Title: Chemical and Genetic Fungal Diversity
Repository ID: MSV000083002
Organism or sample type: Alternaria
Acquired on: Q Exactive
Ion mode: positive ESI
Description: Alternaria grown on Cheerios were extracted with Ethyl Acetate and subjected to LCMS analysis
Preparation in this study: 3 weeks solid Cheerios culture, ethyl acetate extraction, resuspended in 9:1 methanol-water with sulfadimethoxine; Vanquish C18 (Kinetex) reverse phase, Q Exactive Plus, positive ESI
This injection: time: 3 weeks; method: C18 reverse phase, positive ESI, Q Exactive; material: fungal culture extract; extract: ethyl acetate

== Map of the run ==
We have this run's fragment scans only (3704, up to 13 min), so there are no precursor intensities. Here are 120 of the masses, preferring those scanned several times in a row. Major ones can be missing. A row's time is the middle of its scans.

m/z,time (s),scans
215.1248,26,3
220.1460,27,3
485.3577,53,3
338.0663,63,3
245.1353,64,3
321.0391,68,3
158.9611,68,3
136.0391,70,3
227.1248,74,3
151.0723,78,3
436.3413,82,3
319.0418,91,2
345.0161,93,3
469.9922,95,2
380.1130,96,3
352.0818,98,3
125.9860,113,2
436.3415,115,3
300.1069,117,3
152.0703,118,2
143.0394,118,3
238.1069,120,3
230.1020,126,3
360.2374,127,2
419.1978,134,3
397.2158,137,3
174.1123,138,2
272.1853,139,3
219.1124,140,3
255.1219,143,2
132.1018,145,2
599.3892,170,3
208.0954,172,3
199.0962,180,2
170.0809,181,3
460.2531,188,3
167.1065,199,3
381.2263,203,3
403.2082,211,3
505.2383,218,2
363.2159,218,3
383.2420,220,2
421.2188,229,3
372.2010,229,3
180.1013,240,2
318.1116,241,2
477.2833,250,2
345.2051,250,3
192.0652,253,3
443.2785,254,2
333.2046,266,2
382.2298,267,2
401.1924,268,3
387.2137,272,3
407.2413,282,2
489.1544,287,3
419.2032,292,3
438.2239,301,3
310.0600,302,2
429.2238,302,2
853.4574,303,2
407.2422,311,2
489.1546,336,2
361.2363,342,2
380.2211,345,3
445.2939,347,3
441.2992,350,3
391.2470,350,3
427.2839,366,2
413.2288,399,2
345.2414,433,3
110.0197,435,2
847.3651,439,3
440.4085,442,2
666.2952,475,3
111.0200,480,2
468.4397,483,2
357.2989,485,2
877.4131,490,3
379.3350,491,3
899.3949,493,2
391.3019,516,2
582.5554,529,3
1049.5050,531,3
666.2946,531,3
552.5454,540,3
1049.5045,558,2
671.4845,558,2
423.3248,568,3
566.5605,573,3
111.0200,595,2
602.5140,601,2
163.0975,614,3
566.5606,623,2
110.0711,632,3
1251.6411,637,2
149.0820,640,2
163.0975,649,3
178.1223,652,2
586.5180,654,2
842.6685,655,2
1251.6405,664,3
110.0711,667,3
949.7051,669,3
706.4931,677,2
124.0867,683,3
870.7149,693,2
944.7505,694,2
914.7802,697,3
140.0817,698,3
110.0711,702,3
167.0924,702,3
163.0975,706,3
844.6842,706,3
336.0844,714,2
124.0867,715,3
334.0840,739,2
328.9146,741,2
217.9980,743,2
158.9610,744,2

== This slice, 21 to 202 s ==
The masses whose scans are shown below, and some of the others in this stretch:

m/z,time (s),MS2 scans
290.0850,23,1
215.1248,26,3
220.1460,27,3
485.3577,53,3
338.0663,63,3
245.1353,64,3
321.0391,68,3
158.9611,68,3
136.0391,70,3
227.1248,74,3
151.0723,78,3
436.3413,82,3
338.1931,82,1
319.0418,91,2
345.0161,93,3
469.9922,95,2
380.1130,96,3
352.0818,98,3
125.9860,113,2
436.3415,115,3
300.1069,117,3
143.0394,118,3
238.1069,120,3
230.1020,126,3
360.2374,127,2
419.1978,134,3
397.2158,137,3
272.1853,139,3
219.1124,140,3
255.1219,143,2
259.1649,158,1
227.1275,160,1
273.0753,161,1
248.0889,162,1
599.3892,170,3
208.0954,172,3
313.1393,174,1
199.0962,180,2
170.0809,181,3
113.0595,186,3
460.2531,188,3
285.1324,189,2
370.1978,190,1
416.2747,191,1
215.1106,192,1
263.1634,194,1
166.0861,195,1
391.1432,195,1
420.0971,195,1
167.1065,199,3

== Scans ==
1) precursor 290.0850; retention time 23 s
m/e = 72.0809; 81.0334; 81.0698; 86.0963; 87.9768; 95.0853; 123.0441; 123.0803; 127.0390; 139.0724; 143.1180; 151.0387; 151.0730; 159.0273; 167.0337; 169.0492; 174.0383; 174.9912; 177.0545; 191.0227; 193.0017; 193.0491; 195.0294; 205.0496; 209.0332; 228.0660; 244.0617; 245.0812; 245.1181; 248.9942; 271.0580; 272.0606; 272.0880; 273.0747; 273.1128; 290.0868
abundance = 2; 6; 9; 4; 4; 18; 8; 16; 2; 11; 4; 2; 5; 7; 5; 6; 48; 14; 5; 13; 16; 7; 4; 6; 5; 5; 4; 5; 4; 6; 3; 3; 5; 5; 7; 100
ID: Likely formula C10H13N5O4 ([M+Na]+, ion C10H13N5NaO4+).
Annotated peaks: m/z 72.0809 C4H10N+; m/z 81.0334 C5H5O+; m/z 81.0698 C6H9+; m/z 95.0853 C7H11+; m/z 123.0441 C7H7O2+; m/z 127.0390 C6H7O3+; m/z 151.0730 C7H12NaO2+; m/z 159.0273 C5H4N4NaO+; m/z 174.0383 C5H5N5NaO+; m/z 290.0868 C10H13N5NaO4+ precursor

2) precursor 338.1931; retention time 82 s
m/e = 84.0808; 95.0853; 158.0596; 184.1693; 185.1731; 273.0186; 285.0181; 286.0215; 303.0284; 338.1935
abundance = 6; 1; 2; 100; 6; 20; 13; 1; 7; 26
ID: Likely formula C16H29NO5 ([M+Na]+, ion C16H29NNaO5+). Another ion of the same compound would help confirm this.
Annotated peaks: m/z 84.0808 C5H10N+; m/z 184.1693 C11H22NO+; m/z 338.1935 C16H29NNaO5+ precursor

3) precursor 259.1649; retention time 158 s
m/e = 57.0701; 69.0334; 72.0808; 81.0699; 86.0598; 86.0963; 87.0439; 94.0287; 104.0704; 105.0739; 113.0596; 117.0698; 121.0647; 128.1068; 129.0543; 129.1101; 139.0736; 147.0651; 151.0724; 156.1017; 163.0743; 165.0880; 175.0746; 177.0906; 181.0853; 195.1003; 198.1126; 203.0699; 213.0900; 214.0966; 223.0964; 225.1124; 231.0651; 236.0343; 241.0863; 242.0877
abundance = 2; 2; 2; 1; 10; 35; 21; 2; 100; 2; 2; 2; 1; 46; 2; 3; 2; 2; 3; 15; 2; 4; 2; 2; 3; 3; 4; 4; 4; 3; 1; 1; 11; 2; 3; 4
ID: Likely formula C12H22N2O4 ([M+H]+, ion C12H23N2O4+). Likely class: Carboxylic acids and derivatives.
Annotated peaks: m/z 86.0598 C4H8NO+; m/z 86.0963 C5H12N+; m/z 87.0439 C4H7O2+; m/z 104.0704 C4H10NO2+; m/z 128.1068 C7H14NO+; m/z 156.1017 C8H14NO2+

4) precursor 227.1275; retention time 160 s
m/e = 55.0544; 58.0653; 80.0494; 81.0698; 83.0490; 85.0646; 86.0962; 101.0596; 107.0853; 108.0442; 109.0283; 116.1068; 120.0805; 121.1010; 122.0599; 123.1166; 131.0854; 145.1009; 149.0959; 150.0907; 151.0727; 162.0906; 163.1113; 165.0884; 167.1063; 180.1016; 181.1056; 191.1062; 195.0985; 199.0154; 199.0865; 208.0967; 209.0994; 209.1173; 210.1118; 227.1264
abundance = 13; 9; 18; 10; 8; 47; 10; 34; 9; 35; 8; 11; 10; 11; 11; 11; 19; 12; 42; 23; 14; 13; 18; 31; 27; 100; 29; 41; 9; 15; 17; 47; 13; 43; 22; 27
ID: Precursor loses H2O to 209.1173, 2 H2O to 191.1062, C2H4O2 to 167.1063, CH2O2 + H2O to 163.1113. Fragments with one fitting formula: 163.1113 C11H15O+, 162.0906 C10H12NO+, 150.0907 C9H12NO+, 149.0959 C10H13O+, 123.1166 C9H15+, 120.0805 C8H10N+, 116.1068 C6H14NO+, 109.0283 C6H5O2+, 107.0853 C8H11+, 101.0596 C5H9O2+, 86.0962 C5H12N+, 85.0646 C5H9O+, 83.0490 C5H7O+, 81.0698 C6H9+, 80.0494 C5H6N+, 58.0653 C3H8N+, 55.0544 C4H7+. No formula scored well. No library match.

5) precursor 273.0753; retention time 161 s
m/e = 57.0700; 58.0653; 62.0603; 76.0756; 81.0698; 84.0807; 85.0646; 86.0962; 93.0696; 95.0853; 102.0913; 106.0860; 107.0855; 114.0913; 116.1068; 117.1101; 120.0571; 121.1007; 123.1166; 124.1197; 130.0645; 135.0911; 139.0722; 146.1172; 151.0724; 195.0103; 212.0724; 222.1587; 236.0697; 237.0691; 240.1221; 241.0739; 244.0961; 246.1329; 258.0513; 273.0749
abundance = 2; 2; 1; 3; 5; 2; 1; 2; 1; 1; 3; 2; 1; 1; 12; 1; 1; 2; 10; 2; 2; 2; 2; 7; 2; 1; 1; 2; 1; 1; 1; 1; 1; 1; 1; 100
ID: Fragments with one fitting formula: 135.0911 C8H11N2+, 130.0645 C9H8N+, 116.1068 C6H14NO+, 114.0913 C6H12NO+, 106.0860 C4H12NO2+, 102.0913 C5H12NO+, 93.0696 C7H9+, 86.0962 C5H12N+, 85.0646 C5H9O+, 84.0807 C5H10N+, 76.0756 C3H10NO+, 62.0603 C2H8NO+, 58.0653 C3H8N+, 57.0700 C4H9+. No formula scored well. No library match.

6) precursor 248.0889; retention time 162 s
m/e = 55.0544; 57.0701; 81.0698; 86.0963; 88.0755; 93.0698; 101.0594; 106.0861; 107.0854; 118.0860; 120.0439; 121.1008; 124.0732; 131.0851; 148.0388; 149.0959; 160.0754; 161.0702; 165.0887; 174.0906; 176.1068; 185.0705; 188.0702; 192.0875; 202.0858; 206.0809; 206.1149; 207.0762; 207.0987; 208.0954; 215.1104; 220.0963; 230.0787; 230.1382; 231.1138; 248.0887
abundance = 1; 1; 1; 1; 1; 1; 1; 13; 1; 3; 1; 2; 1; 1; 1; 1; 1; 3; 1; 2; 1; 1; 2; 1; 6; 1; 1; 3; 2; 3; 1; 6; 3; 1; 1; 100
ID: Tentative composition C11H15NNaO4+.

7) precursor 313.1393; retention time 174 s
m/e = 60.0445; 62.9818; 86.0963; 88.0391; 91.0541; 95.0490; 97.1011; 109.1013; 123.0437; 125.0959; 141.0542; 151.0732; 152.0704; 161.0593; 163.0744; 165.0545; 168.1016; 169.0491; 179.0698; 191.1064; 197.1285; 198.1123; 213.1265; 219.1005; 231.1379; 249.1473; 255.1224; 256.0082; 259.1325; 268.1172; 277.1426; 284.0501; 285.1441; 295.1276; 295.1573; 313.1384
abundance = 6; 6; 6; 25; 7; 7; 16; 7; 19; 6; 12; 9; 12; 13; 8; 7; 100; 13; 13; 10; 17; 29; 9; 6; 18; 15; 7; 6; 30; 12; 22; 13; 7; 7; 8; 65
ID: Likely formula C14H20N2O6 ([M+H]+, ion C14H21N2O6+). This scan alone may not settle the call.
Annotated peaks: m/z 60.0445 C2H6NO+; m/z 86.0963 C5H12N+; m/z 88.0391 C3H6NO2+; m/z 91.0541 C7H7+; m/z 95.0490 C6H7O+; m/z 97.1011 C7H13+; m/z 109.1013 C8H13+; m/z 123.0437 C7H7O2+; m/z 125.0959 C8H13O+; m/z 141.0542 C7H9O3+; m/z 152.0704 C8H10NO2+; m/z 161.0593 C10H9O2+; m/z 163.0744 C10H11O2+; m/z 165.0545 C9H9O3+; m/z 168.1016 C9H14NO2+; m/z 169.0491 C8H9O4+; m/z 179.0698 C10H11O3+; m/z 191.1064 C12H15O2+; m/z 197.1285 C10H17N2O2+; m/z 198.1123 C10H16NO3+; m/z 219.1005 C13H15O3+; m/z 255.1224 C13H19O5+; m/z 268.1172 C13H18NO5+; m/z 285.1441 C13H21N2O5+; m/z 295.1276 C14H19N2O5+; m/z 313.1384 C14H21N2O6+ precursor

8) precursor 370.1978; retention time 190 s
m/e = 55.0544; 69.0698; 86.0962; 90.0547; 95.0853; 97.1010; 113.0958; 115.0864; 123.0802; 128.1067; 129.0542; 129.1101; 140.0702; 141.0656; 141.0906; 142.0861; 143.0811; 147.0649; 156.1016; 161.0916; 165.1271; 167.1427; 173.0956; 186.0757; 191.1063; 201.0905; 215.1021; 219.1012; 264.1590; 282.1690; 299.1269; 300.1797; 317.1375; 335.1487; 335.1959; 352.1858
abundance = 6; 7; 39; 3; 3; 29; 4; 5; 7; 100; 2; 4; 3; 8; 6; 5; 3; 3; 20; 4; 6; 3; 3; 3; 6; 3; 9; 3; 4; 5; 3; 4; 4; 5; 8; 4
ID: Likely formula C17H27N3O6 ([M+H]+, ion C17H28N3O6+).
Annotated peaks: m/z 55.0544 C4H7+; m/z 69.0698 C5H9+; m/z 86.0962 C5H12N+; m/z 97.1010 C7H13+; m/z 113.0958 C7H13O+; m/z 115.0864 C5H11N2O+; m/z 123.0802 C8H11O+; m/z 128.1067 C7H14NO+; m/z 141.0656 C6H9N2O2+; m/z 141.0906 C8H13O2+; m/z 142.0861 C7H12NO2+; m/z 156.1016 C8H14NO2+; m/z 161.0916 C6H13N2O3+; m/z 165.1271 C11H17O+; m/z 191.1063 C12H15O2+; m/z 215.1021 C9H15N2O4+; m/z 282.1690 C15H24NO4+

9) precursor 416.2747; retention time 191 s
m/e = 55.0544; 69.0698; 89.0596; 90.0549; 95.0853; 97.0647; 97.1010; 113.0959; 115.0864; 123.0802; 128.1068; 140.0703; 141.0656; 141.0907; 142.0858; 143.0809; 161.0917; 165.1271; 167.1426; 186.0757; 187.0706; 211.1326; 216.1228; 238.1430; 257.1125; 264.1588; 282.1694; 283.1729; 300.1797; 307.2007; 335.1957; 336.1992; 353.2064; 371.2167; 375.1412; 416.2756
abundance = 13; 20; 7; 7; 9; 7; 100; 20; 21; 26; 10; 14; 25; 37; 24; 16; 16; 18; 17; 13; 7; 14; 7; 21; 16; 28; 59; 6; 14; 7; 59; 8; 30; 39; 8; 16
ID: Precursor loses C2H7N to 371.2167. Ranked ion formulas (unconfirmed): C20H38N3O6+, score 0.53. The first would be C20H37N3O6 as [M+H]+. If C20H38N3O6+: assigned ions: 371.2167 C18H31N2O6+, 353.2064 C18H29N2O5+, 335.1957 C18H27N2O4+, 307.2007 C17H27N2O3+, 300.1797 C15H26NO5+, 282.1694 C15H24NO4+, 257.1125 C11H17N2O5+, 238.1430 C13H20NO3+, 216.1228 C10H18NO4+, 211.1326 C12H19O3+, 187.0706 C7H11N2O4+, 186.0757 C8H12NO4+, 167.1426 C11H19O+, 165.1271 C11H17O+, 161.0917 C6H13N2O3+, 143.0809 C6H11N2O2+, 142.0858 C7H12NO2+, 141.0907 C8H13O2+, 141.0656 C6H9N2O2+, 140.0703 C7H10NO2+, 128.1068 C7H14NO+, 123.0802 C8H11O+, 115.0864 C5H11N2O+, 113.0959 C7H13O+, 97.1010 C7H13+, 97.0647 C6H9O+, 95.0853 C7H11+, 90.0549 C3H8NO2+, 89.0596 C4H9O2+, 69.0698 C5H9+, 55.0544 C4H7+. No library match.

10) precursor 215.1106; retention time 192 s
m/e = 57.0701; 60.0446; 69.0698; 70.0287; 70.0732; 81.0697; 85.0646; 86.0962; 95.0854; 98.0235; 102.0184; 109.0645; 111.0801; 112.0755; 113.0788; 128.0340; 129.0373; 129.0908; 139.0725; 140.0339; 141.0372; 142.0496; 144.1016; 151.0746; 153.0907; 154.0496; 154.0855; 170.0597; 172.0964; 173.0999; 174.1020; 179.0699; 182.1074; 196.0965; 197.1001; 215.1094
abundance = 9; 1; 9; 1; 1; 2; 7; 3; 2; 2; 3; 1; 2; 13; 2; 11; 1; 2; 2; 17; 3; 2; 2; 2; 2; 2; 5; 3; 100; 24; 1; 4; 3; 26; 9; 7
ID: Likely formula C10H15NO4 ([M+H]+, ion C10H16NO4+). The selected precursor is its M+1 isotope peak.

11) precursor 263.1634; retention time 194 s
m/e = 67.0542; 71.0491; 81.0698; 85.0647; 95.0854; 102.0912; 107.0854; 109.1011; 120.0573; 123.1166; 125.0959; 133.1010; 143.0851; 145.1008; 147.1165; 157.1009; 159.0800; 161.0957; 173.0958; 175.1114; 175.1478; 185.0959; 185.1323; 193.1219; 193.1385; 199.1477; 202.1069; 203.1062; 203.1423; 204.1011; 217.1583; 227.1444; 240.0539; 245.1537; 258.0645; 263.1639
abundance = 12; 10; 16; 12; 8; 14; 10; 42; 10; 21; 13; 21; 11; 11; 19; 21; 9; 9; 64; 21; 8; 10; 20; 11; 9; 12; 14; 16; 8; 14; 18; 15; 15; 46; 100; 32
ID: Composition C16H23O3+; not identified further.
Annotated peaks: m/z 67.0542 C5H7+; m/z 71.0491 C4H7O+; m/z 81.0698 C6H9+; m/z 85.0647 C5H9O+; m/z 95.0854 C7H11+; m/z 107.0854 C8H11+; m/z 109.1011 C8H13+; m/z 123.1166 C9H15+; m/z 125.0959 C8H13O+; m/z 133.1010 C10H13+; m/z 143.0851 C11H11+; m/z 145.1008 C11H13+; m/z 147.1165 C11H15+; m/z 157.1009 C12H13+; m/z 159.0800 C11H11O+; m/z 161.0957 C11H13O+; m/z 173.0958 C12H13O+; m/z 175.1114 C12H15O+; m/z 175.1478 C13H19+; m/z 185.0959 C13H13O+; m/z 185.1323 C14H17+; m/z 193.1219 C12H17O2+; m/z 199.1477 C15H19+; m/z 203.1062 C13H15O2+; m/z 203.1423 C14H19O+; m/z 217.1583 C15H21O+; m/z 245.1537 C16H21O2+; m/z 263.1639 C16H23O3+ precursor

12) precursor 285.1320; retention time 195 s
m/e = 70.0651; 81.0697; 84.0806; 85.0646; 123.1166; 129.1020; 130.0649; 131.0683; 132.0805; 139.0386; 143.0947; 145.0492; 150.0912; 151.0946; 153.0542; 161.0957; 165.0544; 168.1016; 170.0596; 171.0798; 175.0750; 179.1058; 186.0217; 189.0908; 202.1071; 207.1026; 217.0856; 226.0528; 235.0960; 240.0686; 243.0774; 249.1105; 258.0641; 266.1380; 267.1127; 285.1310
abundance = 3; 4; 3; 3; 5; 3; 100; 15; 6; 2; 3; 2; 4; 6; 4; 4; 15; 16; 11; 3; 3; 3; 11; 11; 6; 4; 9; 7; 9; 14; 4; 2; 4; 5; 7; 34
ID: Tentative composition C14H21O6+. This scan alone may not settle the call. Much of the strong signal is not assigned to this ion.

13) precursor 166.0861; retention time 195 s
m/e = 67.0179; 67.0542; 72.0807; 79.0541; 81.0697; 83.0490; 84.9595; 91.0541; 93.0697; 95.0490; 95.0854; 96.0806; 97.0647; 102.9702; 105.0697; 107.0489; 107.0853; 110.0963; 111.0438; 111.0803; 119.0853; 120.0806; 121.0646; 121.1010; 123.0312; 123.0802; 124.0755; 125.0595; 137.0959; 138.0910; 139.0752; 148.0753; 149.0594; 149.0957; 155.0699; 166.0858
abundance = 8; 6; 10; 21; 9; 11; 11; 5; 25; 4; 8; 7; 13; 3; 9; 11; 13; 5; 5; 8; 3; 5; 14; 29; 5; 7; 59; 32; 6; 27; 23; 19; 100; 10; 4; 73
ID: Composition C9H12NO2+; not identified further.
Annotated peaks: m/z 67.0179 C4H3O+; m/z 67.0542 C5H7+; m/z 79.0541 C6H7+; m/z 81.0697 C6H9+; m/z 83.0490 C5H7O+; m/z 91.0541 C7H7+; m/z 93.0697 C7H9+; m/z 95.0854 C7H11+; m/z 96.0806 C6H10N+; m/z 97.0647 C6H9O+; m/z 105.0697 C8H9+; m/z 107.0489 C7H7O+; m/z 107.0853 C8H11+; m/z 110.0963 C7H12N+; m/z 111.0438 C6H7O2+; m/z 111.0803 C7H11O+; m/z 120.0806 C8H10N+; m/z 121.0646 C8H9O+; m/z 123.0802 C8H11O+; m/z 124.0755 C7H10NO+; m/z 125.0595 C7H9O2+; m/z 138.0910 C8H12NO+; m/z 139.0752 C8H11O2+; m/z 148.0753 C9H10NO+; m/z 149.0594 C9H9O2+; m/z 166.0858 C9H12NO2+ precursor

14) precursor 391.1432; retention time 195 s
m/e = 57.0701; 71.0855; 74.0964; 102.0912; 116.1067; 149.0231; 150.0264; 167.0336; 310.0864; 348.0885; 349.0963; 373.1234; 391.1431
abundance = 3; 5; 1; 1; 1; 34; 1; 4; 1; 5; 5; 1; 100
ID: Precursor loses C3H6 to 349.0963. Fragments with one fitting formula: 71.0855 C5H11+, 57.0701 C4H9+. No formula scored well. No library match.

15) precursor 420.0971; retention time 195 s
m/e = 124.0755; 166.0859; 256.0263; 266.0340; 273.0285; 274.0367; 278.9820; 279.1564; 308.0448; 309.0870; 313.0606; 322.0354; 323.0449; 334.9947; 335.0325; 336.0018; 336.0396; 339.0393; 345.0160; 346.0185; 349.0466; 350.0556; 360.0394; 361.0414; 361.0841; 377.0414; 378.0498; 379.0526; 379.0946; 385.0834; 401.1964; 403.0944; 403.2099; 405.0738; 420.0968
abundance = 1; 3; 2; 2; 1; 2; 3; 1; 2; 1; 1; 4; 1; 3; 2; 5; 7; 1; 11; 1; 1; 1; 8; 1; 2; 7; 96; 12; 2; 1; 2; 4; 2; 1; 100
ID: Likely iron adduct ion: FeC18H24N2O6+.

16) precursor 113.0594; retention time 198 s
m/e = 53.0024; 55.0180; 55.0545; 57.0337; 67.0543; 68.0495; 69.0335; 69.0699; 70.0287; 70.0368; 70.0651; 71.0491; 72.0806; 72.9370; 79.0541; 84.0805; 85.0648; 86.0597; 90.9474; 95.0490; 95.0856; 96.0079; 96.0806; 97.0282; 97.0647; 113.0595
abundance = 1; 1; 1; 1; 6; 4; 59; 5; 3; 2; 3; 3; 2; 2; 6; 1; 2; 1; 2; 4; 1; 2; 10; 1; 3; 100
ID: [M+H-H2O]+ of C6H10O3; best candidate, uncertain: (Hydroxyethyl)methacrylate, C=C(C)C(=O)OCCO.
Chance of each structure for C6H10O3 [M+H-H2O]+: (Hydroxyethyl)methacrylate, C=C(C)C(=O)OCCO, p=67%; other, p=33%
Annotated peaks: m/z 67.0543 C5H7+; m/z 69.0335 C4H5O+; m/z 69.0699 C5H9+; m/z 71.0491 C4H7O+; m/z 95.0490 C6H7O+; m/z 113.0595 C6H9O2+ precursor

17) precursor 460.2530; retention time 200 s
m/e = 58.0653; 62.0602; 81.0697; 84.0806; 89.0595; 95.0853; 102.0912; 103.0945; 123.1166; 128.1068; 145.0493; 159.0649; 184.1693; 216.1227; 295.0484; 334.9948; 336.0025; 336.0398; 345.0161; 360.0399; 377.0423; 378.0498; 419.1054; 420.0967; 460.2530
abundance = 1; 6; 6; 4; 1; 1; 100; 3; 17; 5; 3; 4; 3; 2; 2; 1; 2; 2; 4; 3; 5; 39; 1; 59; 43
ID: Likely formula C22H37NO9 ([M+H]+, ion C22H38NO9+). This scan alone may not settle the call.
Chance of each structure for C22H37NO9 [M+H]+: COC(=O)CCC(=O)OCCOC(=O)CCC(=O)OCCN1C(C)(C)CC(O)CC1(C)C (in silico), p=13%; other, p=87%
Annotated peaks: m/z 62.0602 C2H8NO+; m/z 81.0697 C6H9+; m/z 102.0912 C5H12NO+; m/z 123.1166 C9H15+; m/z 128.1068 C7H14NO+; m/z 159.0649 C7H11O4+; m/z 460.2530 C22H38NO9+ precursor

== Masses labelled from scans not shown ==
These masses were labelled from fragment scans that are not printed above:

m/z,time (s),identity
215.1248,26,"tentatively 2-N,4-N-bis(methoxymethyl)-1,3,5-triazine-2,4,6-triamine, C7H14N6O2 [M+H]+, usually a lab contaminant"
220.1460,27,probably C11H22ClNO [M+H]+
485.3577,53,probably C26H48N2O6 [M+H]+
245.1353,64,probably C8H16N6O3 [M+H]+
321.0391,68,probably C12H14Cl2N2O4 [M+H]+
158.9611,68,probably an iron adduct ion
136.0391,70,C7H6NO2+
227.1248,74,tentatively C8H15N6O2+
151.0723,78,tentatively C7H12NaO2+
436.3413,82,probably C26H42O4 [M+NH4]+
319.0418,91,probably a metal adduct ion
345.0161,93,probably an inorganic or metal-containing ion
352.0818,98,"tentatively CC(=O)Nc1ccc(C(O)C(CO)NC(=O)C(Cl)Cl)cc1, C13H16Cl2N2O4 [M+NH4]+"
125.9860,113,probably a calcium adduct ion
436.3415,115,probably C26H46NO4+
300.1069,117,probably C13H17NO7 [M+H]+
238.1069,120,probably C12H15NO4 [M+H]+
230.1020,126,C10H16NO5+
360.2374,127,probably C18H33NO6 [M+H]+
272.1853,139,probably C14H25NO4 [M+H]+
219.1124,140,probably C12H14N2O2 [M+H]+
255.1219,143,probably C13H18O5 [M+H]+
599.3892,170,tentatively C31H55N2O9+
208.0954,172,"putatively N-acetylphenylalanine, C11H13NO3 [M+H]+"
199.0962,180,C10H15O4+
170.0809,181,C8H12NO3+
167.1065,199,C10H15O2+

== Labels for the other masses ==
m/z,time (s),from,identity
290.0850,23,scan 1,probably C10H13N5O4 [M+Na]+
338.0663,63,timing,probably [M+NH4]+ of the molecule that gives 321.0391 (C12H14Cl2N2O4)
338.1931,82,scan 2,probably C16H29NO5 [M+Na]+
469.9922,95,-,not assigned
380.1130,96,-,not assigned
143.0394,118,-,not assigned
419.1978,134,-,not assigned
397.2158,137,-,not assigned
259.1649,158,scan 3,probably C12H22N2O4 [M+H]+
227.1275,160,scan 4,not assigned
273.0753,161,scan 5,not assigned
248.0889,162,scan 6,tentatively C11H15NNaO4+
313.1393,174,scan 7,probably C14H20N2O6 [M+H]+
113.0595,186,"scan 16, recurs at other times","tentatively (Hydroxyethyl)methacrylate, C6H10O3 [M+H-H2O]+, usually a lab contaminant (perhaps background, or a peak's tail)"
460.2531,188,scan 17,probably C22H37NO9 [M+H]+
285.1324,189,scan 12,tentatively C14H21O6+ (the spectrum may be mixed)
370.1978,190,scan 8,probably C17H27N3O6 [M+H]+
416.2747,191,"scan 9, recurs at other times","not assigned (perhaps background, or a peak's tail)"
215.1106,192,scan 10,perhaps an isotope peak of C10H16NO4+
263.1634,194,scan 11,C16H23O3+
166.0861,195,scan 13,C9H12NO2+
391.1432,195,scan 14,not assigned
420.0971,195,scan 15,probably an iron adduct ion

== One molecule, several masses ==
- At 68 s, 2 masses probably come from one molecule, C12H14Cl2N2O4: 321.0391 [M+H]+ and 338.0663 [M+NH4]+.